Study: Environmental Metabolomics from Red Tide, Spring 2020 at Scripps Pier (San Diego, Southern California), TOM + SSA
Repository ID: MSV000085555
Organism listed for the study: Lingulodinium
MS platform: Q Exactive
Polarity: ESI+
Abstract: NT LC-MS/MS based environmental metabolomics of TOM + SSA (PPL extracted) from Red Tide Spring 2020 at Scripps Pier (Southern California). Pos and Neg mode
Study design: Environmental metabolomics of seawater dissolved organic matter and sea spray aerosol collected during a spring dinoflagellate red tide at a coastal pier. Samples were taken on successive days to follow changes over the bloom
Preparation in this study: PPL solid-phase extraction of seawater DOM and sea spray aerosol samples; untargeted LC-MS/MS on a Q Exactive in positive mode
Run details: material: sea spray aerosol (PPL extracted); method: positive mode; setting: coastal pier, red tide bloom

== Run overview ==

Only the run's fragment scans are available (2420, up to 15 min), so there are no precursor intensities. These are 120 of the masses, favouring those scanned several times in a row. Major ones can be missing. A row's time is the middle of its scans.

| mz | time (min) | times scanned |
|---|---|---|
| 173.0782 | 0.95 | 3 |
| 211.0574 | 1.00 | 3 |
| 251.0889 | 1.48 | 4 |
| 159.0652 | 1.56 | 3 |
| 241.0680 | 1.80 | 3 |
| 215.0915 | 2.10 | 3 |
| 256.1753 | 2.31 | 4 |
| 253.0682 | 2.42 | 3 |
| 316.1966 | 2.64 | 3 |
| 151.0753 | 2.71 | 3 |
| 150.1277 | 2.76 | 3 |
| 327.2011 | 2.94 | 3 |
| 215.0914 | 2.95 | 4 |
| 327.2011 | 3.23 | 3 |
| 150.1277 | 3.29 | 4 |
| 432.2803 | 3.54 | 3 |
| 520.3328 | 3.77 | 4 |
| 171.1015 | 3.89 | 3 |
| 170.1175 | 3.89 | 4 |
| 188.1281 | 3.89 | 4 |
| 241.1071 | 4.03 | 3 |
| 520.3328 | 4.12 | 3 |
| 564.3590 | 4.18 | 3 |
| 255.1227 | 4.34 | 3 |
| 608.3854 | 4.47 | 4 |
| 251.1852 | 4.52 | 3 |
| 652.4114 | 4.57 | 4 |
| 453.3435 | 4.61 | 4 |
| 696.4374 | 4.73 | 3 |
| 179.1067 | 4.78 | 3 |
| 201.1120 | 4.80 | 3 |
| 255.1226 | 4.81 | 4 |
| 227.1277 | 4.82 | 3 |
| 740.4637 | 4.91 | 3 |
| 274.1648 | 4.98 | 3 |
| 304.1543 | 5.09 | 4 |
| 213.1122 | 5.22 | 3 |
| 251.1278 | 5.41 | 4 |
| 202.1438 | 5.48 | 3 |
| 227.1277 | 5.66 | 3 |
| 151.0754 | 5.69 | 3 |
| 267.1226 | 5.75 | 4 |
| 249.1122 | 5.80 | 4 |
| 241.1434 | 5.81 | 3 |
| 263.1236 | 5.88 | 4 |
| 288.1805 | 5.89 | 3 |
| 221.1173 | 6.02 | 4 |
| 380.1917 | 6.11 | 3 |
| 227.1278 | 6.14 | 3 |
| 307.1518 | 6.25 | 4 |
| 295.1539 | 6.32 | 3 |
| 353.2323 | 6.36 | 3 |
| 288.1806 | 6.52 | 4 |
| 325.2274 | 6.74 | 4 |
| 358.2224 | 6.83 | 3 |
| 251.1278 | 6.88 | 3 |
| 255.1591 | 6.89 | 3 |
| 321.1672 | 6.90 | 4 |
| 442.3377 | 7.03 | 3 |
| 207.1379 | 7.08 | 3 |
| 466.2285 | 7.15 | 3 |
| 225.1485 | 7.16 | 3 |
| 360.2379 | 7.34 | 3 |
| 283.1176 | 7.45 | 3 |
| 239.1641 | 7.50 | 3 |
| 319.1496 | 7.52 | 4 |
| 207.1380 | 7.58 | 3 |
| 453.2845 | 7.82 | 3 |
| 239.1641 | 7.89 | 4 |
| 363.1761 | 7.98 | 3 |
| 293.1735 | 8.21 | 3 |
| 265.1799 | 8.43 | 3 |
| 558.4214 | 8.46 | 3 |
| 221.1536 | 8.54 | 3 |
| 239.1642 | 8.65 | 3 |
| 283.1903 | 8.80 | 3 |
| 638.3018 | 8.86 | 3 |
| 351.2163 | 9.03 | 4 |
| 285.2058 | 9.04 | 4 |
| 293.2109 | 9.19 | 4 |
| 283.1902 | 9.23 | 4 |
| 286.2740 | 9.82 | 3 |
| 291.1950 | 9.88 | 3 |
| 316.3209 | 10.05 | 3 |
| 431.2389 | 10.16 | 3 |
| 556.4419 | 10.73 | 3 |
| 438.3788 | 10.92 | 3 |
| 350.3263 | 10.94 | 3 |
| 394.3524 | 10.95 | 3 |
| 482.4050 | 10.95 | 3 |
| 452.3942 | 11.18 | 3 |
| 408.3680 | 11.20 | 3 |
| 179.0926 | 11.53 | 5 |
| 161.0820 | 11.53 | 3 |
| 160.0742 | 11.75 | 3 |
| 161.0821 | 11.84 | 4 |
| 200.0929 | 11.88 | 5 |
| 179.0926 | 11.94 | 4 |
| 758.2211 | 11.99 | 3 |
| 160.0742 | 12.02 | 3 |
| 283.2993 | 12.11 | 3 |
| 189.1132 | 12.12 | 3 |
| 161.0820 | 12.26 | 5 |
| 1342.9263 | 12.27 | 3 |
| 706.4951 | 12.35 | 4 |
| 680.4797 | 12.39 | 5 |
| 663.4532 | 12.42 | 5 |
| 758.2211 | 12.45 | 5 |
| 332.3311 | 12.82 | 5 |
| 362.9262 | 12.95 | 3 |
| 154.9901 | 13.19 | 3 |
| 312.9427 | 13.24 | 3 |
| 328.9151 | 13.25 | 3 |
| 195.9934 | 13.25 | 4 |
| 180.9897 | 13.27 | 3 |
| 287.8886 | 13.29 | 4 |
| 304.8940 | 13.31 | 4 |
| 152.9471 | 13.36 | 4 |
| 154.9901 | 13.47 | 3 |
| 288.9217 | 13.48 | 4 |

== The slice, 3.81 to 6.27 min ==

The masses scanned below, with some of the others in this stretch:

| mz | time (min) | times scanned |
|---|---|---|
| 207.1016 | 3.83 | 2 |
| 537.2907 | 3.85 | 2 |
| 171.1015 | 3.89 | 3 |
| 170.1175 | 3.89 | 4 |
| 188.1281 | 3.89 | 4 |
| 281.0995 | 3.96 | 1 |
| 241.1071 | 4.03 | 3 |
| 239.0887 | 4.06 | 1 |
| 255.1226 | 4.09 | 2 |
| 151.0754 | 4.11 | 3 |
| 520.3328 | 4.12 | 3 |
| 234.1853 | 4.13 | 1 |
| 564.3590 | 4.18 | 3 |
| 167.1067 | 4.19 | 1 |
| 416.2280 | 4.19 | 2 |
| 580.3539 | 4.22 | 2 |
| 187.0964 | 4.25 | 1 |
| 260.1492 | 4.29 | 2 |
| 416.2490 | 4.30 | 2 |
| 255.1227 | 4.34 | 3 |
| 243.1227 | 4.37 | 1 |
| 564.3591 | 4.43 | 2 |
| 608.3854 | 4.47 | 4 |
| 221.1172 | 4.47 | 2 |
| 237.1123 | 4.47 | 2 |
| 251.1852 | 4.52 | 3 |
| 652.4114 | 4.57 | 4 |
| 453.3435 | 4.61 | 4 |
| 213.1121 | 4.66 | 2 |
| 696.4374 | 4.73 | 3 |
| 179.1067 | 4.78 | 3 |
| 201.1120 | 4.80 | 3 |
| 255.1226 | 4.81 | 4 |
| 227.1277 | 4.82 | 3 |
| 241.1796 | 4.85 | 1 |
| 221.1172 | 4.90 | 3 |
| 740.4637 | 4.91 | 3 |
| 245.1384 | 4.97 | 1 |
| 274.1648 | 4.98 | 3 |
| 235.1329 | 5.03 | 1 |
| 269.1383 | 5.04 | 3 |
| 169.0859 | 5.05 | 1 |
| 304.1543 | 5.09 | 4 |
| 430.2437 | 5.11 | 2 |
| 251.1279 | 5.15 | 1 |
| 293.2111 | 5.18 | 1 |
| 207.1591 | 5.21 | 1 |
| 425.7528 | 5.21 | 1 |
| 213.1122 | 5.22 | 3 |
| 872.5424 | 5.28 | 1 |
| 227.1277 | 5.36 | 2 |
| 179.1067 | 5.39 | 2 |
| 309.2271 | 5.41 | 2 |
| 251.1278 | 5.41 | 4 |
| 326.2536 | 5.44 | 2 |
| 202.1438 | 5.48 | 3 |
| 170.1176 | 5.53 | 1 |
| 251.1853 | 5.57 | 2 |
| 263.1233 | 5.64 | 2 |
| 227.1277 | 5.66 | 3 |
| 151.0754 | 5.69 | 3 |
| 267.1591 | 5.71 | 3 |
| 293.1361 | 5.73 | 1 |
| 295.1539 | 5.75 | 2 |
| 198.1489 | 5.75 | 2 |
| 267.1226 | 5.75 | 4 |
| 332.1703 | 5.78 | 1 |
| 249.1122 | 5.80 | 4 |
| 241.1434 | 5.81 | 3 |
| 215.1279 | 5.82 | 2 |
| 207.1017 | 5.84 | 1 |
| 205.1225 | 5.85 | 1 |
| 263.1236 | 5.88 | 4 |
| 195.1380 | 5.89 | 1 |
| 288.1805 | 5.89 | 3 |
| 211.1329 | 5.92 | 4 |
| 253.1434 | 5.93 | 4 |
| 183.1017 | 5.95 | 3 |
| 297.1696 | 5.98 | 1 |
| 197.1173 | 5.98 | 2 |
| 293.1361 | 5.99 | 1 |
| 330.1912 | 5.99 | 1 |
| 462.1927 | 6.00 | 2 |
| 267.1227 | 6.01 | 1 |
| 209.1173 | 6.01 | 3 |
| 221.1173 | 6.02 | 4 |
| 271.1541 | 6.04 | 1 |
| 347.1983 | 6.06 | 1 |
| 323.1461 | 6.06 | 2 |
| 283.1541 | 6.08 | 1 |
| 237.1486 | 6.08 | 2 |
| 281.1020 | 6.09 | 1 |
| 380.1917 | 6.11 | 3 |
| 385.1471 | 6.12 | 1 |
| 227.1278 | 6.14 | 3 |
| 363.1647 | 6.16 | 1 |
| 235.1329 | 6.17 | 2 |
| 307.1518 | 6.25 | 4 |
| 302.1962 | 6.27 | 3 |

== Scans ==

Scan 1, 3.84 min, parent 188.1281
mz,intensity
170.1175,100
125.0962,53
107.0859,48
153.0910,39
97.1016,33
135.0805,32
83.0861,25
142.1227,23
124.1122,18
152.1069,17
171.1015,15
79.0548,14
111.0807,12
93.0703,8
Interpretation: Mass differences fit H2O to 170.1175, H2O + NH3 to 153.0910, CH2O2 to 142.1227, CH2O2 + H2O to 124.1122. Tentatively 9-amino-9-oxononanoic acid, NC(=O)CCCCCCCC(=O)O (C9H17NO3, [M+H]+). Estimated probability 0.53. Class: Fatty Acyls.
Possible structures for C9H17NO3 [M+H]+ (probability):
- 9-amino-9-oxononanoic acid, NC(=O)CCCCCCCC(=O)O: 0.53
- 8-amino-7-oxononanoic acid, CC(N)C(=O)CCCCCC(=O)O: 0.07
- 8-amino-2-methyl-8-oxooctanoic acid, CC(CCCCCC(N)=O)C(=O)O: 0.05
- not listed: 0.35

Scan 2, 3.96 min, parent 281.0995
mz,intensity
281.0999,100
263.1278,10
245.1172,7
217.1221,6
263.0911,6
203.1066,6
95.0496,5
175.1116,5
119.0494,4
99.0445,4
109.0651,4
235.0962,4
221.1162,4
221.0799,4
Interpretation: Mass differences fit C2H4O2 to 221.0799. The ion is C12H18NaO6+. Another ion of the same compound would help confirm this. Estimated probability 0.98.

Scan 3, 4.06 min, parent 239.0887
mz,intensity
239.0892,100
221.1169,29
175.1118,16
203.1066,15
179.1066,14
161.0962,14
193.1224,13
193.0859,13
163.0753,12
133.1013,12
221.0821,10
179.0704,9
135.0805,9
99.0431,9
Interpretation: The ion is C10H16NaO5+. Another ion of the same compound would help confirm this.

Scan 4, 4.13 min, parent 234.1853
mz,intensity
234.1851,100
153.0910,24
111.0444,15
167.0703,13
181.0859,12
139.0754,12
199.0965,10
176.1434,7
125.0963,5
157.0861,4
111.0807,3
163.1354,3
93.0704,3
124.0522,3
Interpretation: C15H24NO+; most likely C15H23NO as [M+H]+. No structure assigned.

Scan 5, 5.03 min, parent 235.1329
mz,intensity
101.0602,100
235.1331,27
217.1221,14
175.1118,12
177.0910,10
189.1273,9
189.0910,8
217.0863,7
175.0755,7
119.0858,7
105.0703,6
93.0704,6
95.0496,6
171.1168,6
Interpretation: The ion is C14H19O3+. Estimated probability 1.00.

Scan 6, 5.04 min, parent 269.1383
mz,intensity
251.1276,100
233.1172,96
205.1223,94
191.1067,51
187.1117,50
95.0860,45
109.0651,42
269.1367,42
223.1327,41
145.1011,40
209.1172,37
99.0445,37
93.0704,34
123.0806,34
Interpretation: C14H21O5+; most likely C14H20O5 as [M+H]+. No structure assigned. Estimated probability 0.83.

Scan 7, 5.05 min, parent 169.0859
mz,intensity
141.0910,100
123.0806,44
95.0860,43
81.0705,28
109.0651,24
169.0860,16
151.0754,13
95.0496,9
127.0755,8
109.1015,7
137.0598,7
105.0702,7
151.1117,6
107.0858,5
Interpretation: The ion is C9H13O3+. Estimated probability 1.00.
Possible structures (probability):
- 4,7-dioxononanoic acid, CCC(=O)CCC(=O)CCC(=O)O as [M+H-H2O]+: 0.07
- Epoxyoxophorone, CC1(C)CC(=O)C2OC2(C)C1=O as [M+H]+: 0.04
- not listed: 0.89

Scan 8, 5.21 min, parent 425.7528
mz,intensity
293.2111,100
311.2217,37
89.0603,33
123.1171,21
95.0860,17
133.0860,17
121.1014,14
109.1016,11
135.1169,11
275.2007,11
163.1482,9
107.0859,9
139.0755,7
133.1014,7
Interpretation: Small ions: 135.1169 C10H15+, 123.1171 C9H15+, 109.1016 C8H13+, 95.0860 C7H11+, 89.0603 C4H9O2+. Possible markers: 89.0603 (polyethylene glycol unit). No confident formula. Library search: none.

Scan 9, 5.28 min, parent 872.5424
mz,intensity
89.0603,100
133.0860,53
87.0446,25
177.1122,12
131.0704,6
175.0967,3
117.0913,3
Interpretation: Likely OCCOCCOCCOCCOCCOCCOCCOCCOCCOCCOCCOCCOCCOCCOCCOCCOCCOCCOCCO (C38H78O20, [M+NH4]+). Estimated probability 0.73.
Possible structures for C38H78O20 [M+NH4]+ (probability):
- OCCOCCOCCOCCOCCOCCOCCOCCOCCOCCOCCOCCOCCOCCOCCOCCOCCOCCOCCO: 0.73
- not listed: 0.27

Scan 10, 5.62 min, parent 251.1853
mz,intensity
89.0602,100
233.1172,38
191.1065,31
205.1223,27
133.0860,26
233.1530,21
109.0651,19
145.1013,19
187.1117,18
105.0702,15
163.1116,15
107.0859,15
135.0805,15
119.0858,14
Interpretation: [M+H]+ of C12H26O5; probably Tetraethyleneglycol monobutyl ether, CCCCOCCOCCOCCOCCO or a near isomer. Estimated probability 0.75. Class: Organooxygen compounds.
Possible structures for C12H26O5 [M+H]+ (probability):
- Tetraethyleneglycol monobutyl ether, CCCCOCCOCCOCCOCCO: 0.32
- not listed: 0.68

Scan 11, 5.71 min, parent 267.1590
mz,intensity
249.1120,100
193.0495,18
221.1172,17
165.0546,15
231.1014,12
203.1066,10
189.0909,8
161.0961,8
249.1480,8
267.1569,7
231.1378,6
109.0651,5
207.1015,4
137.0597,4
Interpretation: Mass differences fit C2H6O to 221.1172. The ion is C15H23O4+. Much of the strong signal is not assigned to this ion.

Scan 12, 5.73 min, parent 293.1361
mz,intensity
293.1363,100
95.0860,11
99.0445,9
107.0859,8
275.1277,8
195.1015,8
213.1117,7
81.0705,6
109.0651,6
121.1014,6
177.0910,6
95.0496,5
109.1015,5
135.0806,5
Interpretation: C14H22NaO5+; most likely C14H22O5 as [M+Na]+. No structure assigned. Estimated probability 0.84.

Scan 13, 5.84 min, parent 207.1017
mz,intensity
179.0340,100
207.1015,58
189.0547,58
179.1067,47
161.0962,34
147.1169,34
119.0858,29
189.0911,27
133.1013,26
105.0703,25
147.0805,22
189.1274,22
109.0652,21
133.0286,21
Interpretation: Mass differences fit H2O to 189.0911, CO to 179.1067, CH2O2 to 161.0962, C2H4O2 to 147.0805. The ion is C12H15O3+. Estimated probability 1.00.

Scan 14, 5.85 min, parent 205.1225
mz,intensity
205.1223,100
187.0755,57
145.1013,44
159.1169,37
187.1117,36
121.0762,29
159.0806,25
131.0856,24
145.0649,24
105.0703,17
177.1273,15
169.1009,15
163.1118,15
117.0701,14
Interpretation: Mass differences fit H2O to 187.1117, CH2O2 to 159.1169, C2H6O to 159.0806, C2H4O2 to 145.1013. The ion is C13H17O2+. Estimated probability 1.00.

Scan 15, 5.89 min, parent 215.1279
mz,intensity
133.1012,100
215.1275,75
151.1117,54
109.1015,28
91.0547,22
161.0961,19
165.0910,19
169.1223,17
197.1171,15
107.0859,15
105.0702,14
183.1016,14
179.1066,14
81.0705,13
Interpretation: Mass differences fit H2O to 197.1171, CH2O2 to 169.1223, 3 H2O to 161.0961, CH2O2 + H2O to 151.1117. A weak lead: FA 11:2;O2, C11H18O4, [M+H]+. Estimated probability 0.60.

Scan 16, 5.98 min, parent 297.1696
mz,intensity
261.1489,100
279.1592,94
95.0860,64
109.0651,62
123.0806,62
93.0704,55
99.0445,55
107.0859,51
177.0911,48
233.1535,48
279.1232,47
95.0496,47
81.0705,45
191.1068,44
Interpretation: The ion is C16H25O5+. Estimated probability 0.99.

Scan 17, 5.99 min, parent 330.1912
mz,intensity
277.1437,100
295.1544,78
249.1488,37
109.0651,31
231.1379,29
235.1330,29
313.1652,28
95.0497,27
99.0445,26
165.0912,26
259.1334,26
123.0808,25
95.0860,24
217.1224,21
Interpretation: C16H28NO6+; most likely C16H24O6 as [M+NH4]+. No structure assigned. Estimated probability 0.97.

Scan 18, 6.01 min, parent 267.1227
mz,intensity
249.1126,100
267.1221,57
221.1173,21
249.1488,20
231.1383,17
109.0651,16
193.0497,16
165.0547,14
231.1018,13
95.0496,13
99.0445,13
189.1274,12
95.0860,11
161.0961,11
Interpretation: The ion is C14H19O5+. Estimated probability 0.98.

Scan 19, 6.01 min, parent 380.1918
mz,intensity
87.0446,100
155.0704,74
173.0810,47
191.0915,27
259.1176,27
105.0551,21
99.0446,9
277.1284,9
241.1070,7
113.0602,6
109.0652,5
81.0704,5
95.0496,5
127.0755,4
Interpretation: Tentatively CC(O)CC(=O)OC(C)CC(=O)OC(C)CC(=O)OC(C)CC(=O)O or a related isomer (C16H26O9, [M+NH4]+). Estimated probability 0.52.
Possible structures for C16H26O9 [M+NH4]+ (probability):
- CC(O)CC(=O)OC(C)CC(=O)OC(C)CC(=O)OC(C)CC(=O)O: 0.33
- not listed: 0.67

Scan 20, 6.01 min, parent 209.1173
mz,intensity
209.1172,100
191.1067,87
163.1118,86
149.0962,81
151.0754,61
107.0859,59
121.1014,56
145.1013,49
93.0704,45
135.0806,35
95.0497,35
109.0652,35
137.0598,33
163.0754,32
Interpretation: The ion is C12H17O3+. Estimated probability 0.99.

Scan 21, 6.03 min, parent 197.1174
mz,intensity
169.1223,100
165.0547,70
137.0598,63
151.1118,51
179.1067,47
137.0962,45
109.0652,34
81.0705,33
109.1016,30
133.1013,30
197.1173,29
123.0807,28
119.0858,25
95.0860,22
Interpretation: The ion is C11H17O3+. Estimated probability 1.00.

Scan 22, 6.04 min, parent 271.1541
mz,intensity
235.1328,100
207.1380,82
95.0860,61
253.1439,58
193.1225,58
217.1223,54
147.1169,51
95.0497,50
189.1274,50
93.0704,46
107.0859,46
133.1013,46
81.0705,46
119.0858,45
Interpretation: The ion is C14H23O5+. Estimated probability 0.99.

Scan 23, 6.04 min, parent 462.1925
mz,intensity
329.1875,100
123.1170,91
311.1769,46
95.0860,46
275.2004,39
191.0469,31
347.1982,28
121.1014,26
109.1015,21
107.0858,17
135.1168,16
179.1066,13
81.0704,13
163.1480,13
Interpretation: Small ions: 135.1168 C10H15+, 123.1170 C9H15+, 109.1015 C8H13+, 107.0858 C8H11+, 95.0860 C7H11+. No confident formula. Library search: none.

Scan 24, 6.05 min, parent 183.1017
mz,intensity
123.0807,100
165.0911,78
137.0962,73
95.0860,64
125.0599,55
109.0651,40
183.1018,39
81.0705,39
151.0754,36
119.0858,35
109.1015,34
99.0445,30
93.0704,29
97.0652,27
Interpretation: The ion is C10H15O3+. Estimated probability 1.00.

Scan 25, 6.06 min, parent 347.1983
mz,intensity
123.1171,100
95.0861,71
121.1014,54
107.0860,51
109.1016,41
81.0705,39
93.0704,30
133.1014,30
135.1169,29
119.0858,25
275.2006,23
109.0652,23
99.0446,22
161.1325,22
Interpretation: Small ions: 123.1171 C9H15+, 109.1016 C8H13+, 107.0860 C8H11+, 95.0861 C7H11+, 81.0705 C6H9+. Tentative formulas, best first: C17H32O5P+ 0.15; C19H32KO3+ 0.09. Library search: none.

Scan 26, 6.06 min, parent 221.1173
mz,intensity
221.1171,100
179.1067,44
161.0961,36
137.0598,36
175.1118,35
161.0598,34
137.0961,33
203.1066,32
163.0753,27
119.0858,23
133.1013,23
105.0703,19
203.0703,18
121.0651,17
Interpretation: The ion is C13H17O3+. Estimated probability 1.00.

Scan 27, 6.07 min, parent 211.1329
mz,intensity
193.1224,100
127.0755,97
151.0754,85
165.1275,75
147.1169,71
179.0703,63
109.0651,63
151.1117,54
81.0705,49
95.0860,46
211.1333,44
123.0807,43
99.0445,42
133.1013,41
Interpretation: The ion is C12H19O3+. Estimated probability 1.00.

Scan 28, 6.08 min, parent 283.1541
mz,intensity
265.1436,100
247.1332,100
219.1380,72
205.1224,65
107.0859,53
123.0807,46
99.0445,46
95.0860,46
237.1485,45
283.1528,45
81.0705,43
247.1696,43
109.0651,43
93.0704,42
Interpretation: The ion is C15H23O5+. Estimated probability 1.00.

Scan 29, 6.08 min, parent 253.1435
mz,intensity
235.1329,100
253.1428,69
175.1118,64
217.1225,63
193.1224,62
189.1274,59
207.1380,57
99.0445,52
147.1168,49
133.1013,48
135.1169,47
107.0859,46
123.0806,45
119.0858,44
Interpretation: The ion is C14H21O4+. Estimated probability 1.00.

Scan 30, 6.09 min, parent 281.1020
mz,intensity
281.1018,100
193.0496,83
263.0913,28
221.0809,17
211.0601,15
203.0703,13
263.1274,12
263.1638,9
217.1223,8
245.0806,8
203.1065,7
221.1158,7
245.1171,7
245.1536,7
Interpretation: The ion is C14H17O6+. Estimated probability 1.00.

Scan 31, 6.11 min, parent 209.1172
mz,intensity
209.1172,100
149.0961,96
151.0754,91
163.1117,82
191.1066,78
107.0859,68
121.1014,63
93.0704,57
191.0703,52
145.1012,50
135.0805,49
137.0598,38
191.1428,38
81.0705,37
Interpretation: The ion is C12H17O3+. Estimated probability 0.99.

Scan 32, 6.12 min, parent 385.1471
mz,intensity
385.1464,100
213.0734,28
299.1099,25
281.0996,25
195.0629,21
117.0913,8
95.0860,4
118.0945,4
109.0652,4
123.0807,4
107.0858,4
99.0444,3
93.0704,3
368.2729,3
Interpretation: Appears at about the same time as scan 19, and together they fit one molecule, C16H26O9, as [M+NH4]+ there and [M+Na]+ here. So this ion is probably C16H26NaO9+.
Possible structures for C16H26O9 [M+Na]+ (probability):
- CC(O)CC(=O)OC(C)CC(=O)OC(C)CC(=O)OC(C)CC(=O)O: 0.46
- CCC(O)C(=O)OC(CC)C(=O)OC(CC)C(=O)OC(CC)C(=O)O: 0.04
- not listed: 0.50

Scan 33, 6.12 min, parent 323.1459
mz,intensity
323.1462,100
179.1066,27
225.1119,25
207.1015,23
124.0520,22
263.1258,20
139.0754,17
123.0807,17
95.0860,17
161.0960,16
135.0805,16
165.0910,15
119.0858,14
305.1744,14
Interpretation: Mass differences fit C2H4O2 to 263.1258. C15H24NaO6+; most likely C15H24O6 as [M+Na]+. No structure assigned. Estimated probability 0.81.

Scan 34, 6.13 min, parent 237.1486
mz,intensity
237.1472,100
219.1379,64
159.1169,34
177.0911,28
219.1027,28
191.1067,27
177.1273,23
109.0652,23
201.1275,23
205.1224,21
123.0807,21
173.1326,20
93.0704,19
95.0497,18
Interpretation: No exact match. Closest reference: artemisinin, CC1CCC2C(C)C(=O)OC3OC4(C)CCC1C32OO4 ([M+H-H2O]+ 265.1434), shifted by -27.9949 (-CO). (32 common, 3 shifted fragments) Ion formula C14H21O3+. The link is tentative.

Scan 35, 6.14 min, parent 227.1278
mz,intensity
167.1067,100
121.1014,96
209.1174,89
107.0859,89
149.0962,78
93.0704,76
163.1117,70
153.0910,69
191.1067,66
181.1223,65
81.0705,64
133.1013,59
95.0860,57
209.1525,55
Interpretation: The ion is C12H19O4+. Estimated probability 1.00.

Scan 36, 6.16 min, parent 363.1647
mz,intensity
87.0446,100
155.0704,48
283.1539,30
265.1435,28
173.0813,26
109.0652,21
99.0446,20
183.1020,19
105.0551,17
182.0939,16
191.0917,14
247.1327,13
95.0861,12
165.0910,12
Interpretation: Appears at about the same time as scan 19, and together they fit one molecule, C16H26O9, as [M+NH4]+ there and [M+H]+ here. So this ion is probably C16H27O9+.

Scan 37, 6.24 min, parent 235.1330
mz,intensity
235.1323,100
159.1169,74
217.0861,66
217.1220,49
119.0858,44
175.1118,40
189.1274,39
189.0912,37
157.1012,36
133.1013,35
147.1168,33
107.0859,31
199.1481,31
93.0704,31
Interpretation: The ion is C14H19O3+. Estimated probability 0.99.

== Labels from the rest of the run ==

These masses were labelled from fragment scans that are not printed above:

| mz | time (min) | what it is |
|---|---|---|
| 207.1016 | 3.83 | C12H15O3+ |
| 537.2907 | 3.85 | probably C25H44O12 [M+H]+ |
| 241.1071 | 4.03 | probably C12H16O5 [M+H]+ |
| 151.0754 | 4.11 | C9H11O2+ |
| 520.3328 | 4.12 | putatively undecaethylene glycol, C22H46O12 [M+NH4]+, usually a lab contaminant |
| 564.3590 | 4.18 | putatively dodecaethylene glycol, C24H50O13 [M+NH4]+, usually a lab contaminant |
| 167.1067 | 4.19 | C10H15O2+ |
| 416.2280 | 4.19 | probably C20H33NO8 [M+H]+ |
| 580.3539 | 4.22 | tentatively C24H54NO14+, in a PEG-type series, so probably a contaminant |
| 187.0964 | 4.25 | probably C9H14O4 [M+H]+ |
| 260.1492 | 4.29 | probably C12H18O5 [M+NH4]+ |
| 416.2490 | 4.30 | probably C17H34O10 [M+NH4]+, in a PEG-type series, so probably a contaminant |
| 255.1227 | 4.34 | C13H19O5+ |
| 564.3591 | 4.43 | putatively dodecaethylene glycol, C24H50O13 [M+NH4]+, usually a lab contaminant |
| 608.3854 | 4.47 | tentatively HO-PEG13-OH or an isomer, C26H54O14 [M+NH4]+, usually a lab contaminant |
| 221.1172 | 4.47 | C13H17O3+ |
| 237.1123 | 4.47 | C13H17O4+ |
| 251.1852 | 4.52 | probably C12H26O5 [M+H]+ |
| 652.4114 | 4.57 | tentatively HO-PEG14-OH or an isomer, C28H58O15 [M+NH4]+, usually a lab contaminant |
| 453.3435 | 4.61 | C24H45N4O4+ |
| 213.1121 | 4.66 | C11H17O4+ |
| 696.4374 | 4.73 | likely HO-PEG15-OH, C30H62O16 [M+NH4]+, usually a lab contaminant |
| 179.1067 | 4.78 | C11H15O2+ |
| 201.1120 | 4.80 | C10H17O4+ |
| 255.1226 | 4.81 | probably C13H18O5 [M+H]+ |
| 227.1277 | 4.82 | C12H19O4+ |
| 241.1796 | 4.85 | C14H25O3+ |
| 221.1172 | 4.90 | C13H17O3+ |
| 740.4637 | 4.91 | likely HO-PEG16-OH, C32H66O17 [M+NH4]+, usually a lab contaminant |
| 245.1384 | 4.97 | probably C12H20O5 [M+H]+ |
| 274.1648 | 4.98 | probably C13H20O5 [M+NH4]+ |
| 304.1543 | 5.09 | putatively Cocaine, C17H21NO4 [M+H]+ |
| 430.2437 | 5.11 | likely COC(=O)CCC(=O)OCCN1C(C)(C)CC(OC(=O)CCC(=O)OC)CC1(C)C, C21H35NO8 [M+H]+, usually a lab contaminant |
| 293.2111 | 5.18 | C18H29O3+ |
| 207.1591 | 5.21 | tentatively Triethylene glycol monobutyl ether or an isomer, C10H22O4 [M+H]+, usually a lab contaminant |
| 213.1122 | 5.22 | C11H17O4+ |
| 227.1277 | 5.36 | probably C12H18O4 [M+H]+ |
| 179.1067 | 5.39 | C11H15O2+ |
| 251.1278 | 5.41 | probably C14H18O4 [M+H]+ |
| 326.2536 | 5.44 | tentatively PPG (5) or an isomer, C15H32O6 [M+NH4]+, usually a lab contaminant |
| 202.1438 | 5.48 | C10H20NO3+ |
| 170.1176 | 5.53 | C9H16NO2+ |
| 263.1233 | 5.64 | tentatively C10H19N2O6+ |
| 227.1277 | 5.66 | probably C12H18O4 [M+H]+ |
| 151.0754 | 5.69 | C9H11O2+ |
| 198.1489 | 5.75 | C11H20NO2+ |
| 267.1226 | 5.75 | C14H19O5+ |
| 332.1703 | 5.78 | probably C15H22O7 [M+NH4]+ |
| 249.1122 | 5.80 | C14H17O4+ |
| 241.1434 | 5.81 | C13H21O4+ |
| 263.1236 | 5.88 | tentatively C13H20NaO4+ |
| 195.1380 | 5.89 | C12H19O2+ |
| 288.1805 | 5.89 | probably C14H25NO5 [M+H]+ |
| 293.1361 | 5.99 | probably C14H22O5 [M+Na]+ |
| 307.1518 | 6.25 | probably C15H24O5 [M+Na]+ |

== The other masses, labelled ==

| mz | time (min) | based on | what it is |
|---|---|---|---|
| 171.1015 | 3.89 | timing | probably [M+H-NH3]+ of the molecule that gives 188.1281 (tentatively 9-amino-9-oxononanoic acid) |
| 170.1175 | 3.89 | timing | probably [M+H-H2O]+ of the molecule that gives 188.1281 (tentatively 9-amino-9-oxononanoic acid) |
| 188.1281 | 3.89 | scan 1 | tentatively 9-amino-9-oxononanoic acid, C9H17NO3 [M+H]+ |
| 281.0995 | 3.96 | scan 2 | probably C12H18NaO6+ |
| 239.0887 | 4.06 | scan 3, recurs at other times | probably C10H16NaO5+ (perhaps background, or a peak's tail) |
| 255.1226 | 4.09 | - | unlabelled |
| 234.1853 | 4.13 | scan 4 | probably C15H23NO [M+H]+ |
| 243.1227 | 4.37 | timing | probably [M+H]+ of the molecule that gives 260.1492 (C12H18O5) |
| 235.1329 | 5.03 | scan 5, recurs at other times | C14H19O3+ (perhaps background, or a peak's tail) |
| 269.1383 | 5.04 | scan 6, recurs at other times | probably C14H20O5 [M+H]+ (perhaps background, or a peak's tail) |
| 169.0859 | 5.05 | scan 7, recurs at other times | C9H13O3+ (perhaps background, or a peak's tail) |
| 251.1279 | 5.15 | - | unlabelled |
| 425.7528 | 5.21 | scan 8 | unlabelled |
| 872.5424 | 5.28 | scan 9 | likely OCCOCCOCCOCCOCCOCCOCCOCCOCCOCCOCCOCCOCCOCCOCCOCCOCCOCCOCCO, C38H78O20 [M+NH4]+, usually a lab contaminant |
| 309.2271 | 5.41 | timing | probably [M+H]+ of the molecule that gives 326.2536 (tentatively PPG (5) or an isomer), usually a lab contaminant |
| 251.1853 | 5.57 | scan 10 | likely Tetraethyleneglycol monobutyl ether or an isomer, C12H26O5 [M+H]+, usually a lab contaminant |
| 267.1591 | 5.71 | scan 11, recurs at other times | probably C15H23O4+ (the spectrum may be mixed) (perhaps background, or a peak's tail) |
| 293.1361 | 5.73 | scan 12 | probably C14H22O5 [M+Na]+ |
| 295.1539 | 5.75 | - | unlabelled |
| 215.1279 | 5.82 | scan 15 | tentatively FA 11:2;O2, C11H18O4 [M+H]+ |
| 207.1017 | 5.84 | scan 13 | C12H15O3+ |
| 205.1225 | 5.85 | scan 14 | C13H17O2+ |
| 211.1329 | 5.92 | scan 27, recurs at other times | C12H19O3+ (perhaps background, or a peak's tail) |
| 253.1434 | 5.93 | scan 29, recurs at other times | C14H21O4+ (perhaps background, or a peak's tail) |
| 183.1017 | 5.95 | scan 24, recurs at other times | C10H15O3+ (perhaps background, or a peak's tail) |
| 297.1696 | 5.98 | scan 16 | C16H25O5+ |
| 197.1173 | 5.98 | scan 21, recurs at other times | C11H17O3+ (perhaps background, or a peak's tail) |
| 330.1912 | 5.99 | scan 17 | probably C16H24O6 [M+NH4]+ |
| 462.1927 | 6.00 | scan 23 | unlabelled |
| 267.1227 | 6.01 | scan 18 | C14H19O5+ |
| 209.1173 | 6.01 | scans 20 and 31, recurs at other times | C12H17O3+ (perhaps background, or a peak's tail) |
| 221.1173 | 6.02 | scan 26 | C13H17O3+ |
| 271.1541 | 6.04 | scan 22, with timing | probably [M+H]+ of the molecule that gives 293.1361 (C14H22O5) |
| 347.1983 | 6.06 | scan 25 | unlabelled |
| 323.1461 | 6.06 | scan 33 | probably C15H24O6 [M+Na]+ |
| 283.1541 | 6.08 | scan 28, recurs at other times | C15H23O5+ (perhaps background, or a peak's tail) |
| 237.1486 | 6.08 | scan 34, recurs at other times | C14H21O3+ (perhaps background, or a peak's tail) |
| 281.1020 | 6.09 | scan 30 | C14H17O6+ |
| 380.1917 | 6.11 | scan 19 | tentatively CC(O)CC(=O)OC(C)CC(=O)OC(C)CC(=O)OC(C)CC(=O)O or an isomer, C16H26O9 [M+NH4]+ |
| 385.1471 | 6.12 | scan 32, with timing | probably [M+Na]+ of the molecule that gives 380.1917 (C16H26O9) |
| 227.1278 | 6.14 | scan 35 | C12H19O4+ |
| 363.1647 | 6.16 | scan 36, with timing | probably [M+H]+ of the molecule that gives 380.1917 (C16H26O9) |
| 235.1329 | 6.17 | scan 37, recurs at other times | C14H19O3+ (perhaps background, or a peak's tail) |
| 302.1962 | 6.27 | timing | probably [M+NH4]+ of the molecule that gives 307.1518 (C15H24O5) |

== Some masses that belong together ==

- At 3.89 min, 3 masses probably come from one molecule, tentatively 9-amino-9-oxononanoic acid (C9H17NO3): 188.1281 [M+H]+, 170.1175 [M+H-H2O]+ and 171.1015 [M+H-NH3]+.
- At 4.29 min, 2 masses probably come from one molecule, C12H18O5: 260.1492 [M+NH4]+ and 243.1227 [M+H]+.
- At 5.44 min, 2 masses probably come from one molecule, tentatively PPG (5) or an isomer (C15H32O6), usually a lab contaminant: 326.2536 [M+NH4]+ and 309.2271 [M+H]+.
- At 5.99 min, 2 masses probably come from one molecule, C14H22O5: 293.1361 [M+Na]+ and 271.1541 [M+H]+.
- At 6.11 min, 3 masses probably come from one molecule, tentatively CC(O)CC(=O)OC(C)CC(=O)OC(C)CC(=O)OC(C)CC(=O)O or an isomer (C16H26O9): 380.1917 [M+NH4]+, 363.1647 [M+H]+ and 385.1471 [M+Na]+.
- At 6.25 min, 2 masses probably come from one molecule, C15H24O5: 307.1518 [M+Na]+ and 302.1962 [M+NH4]+.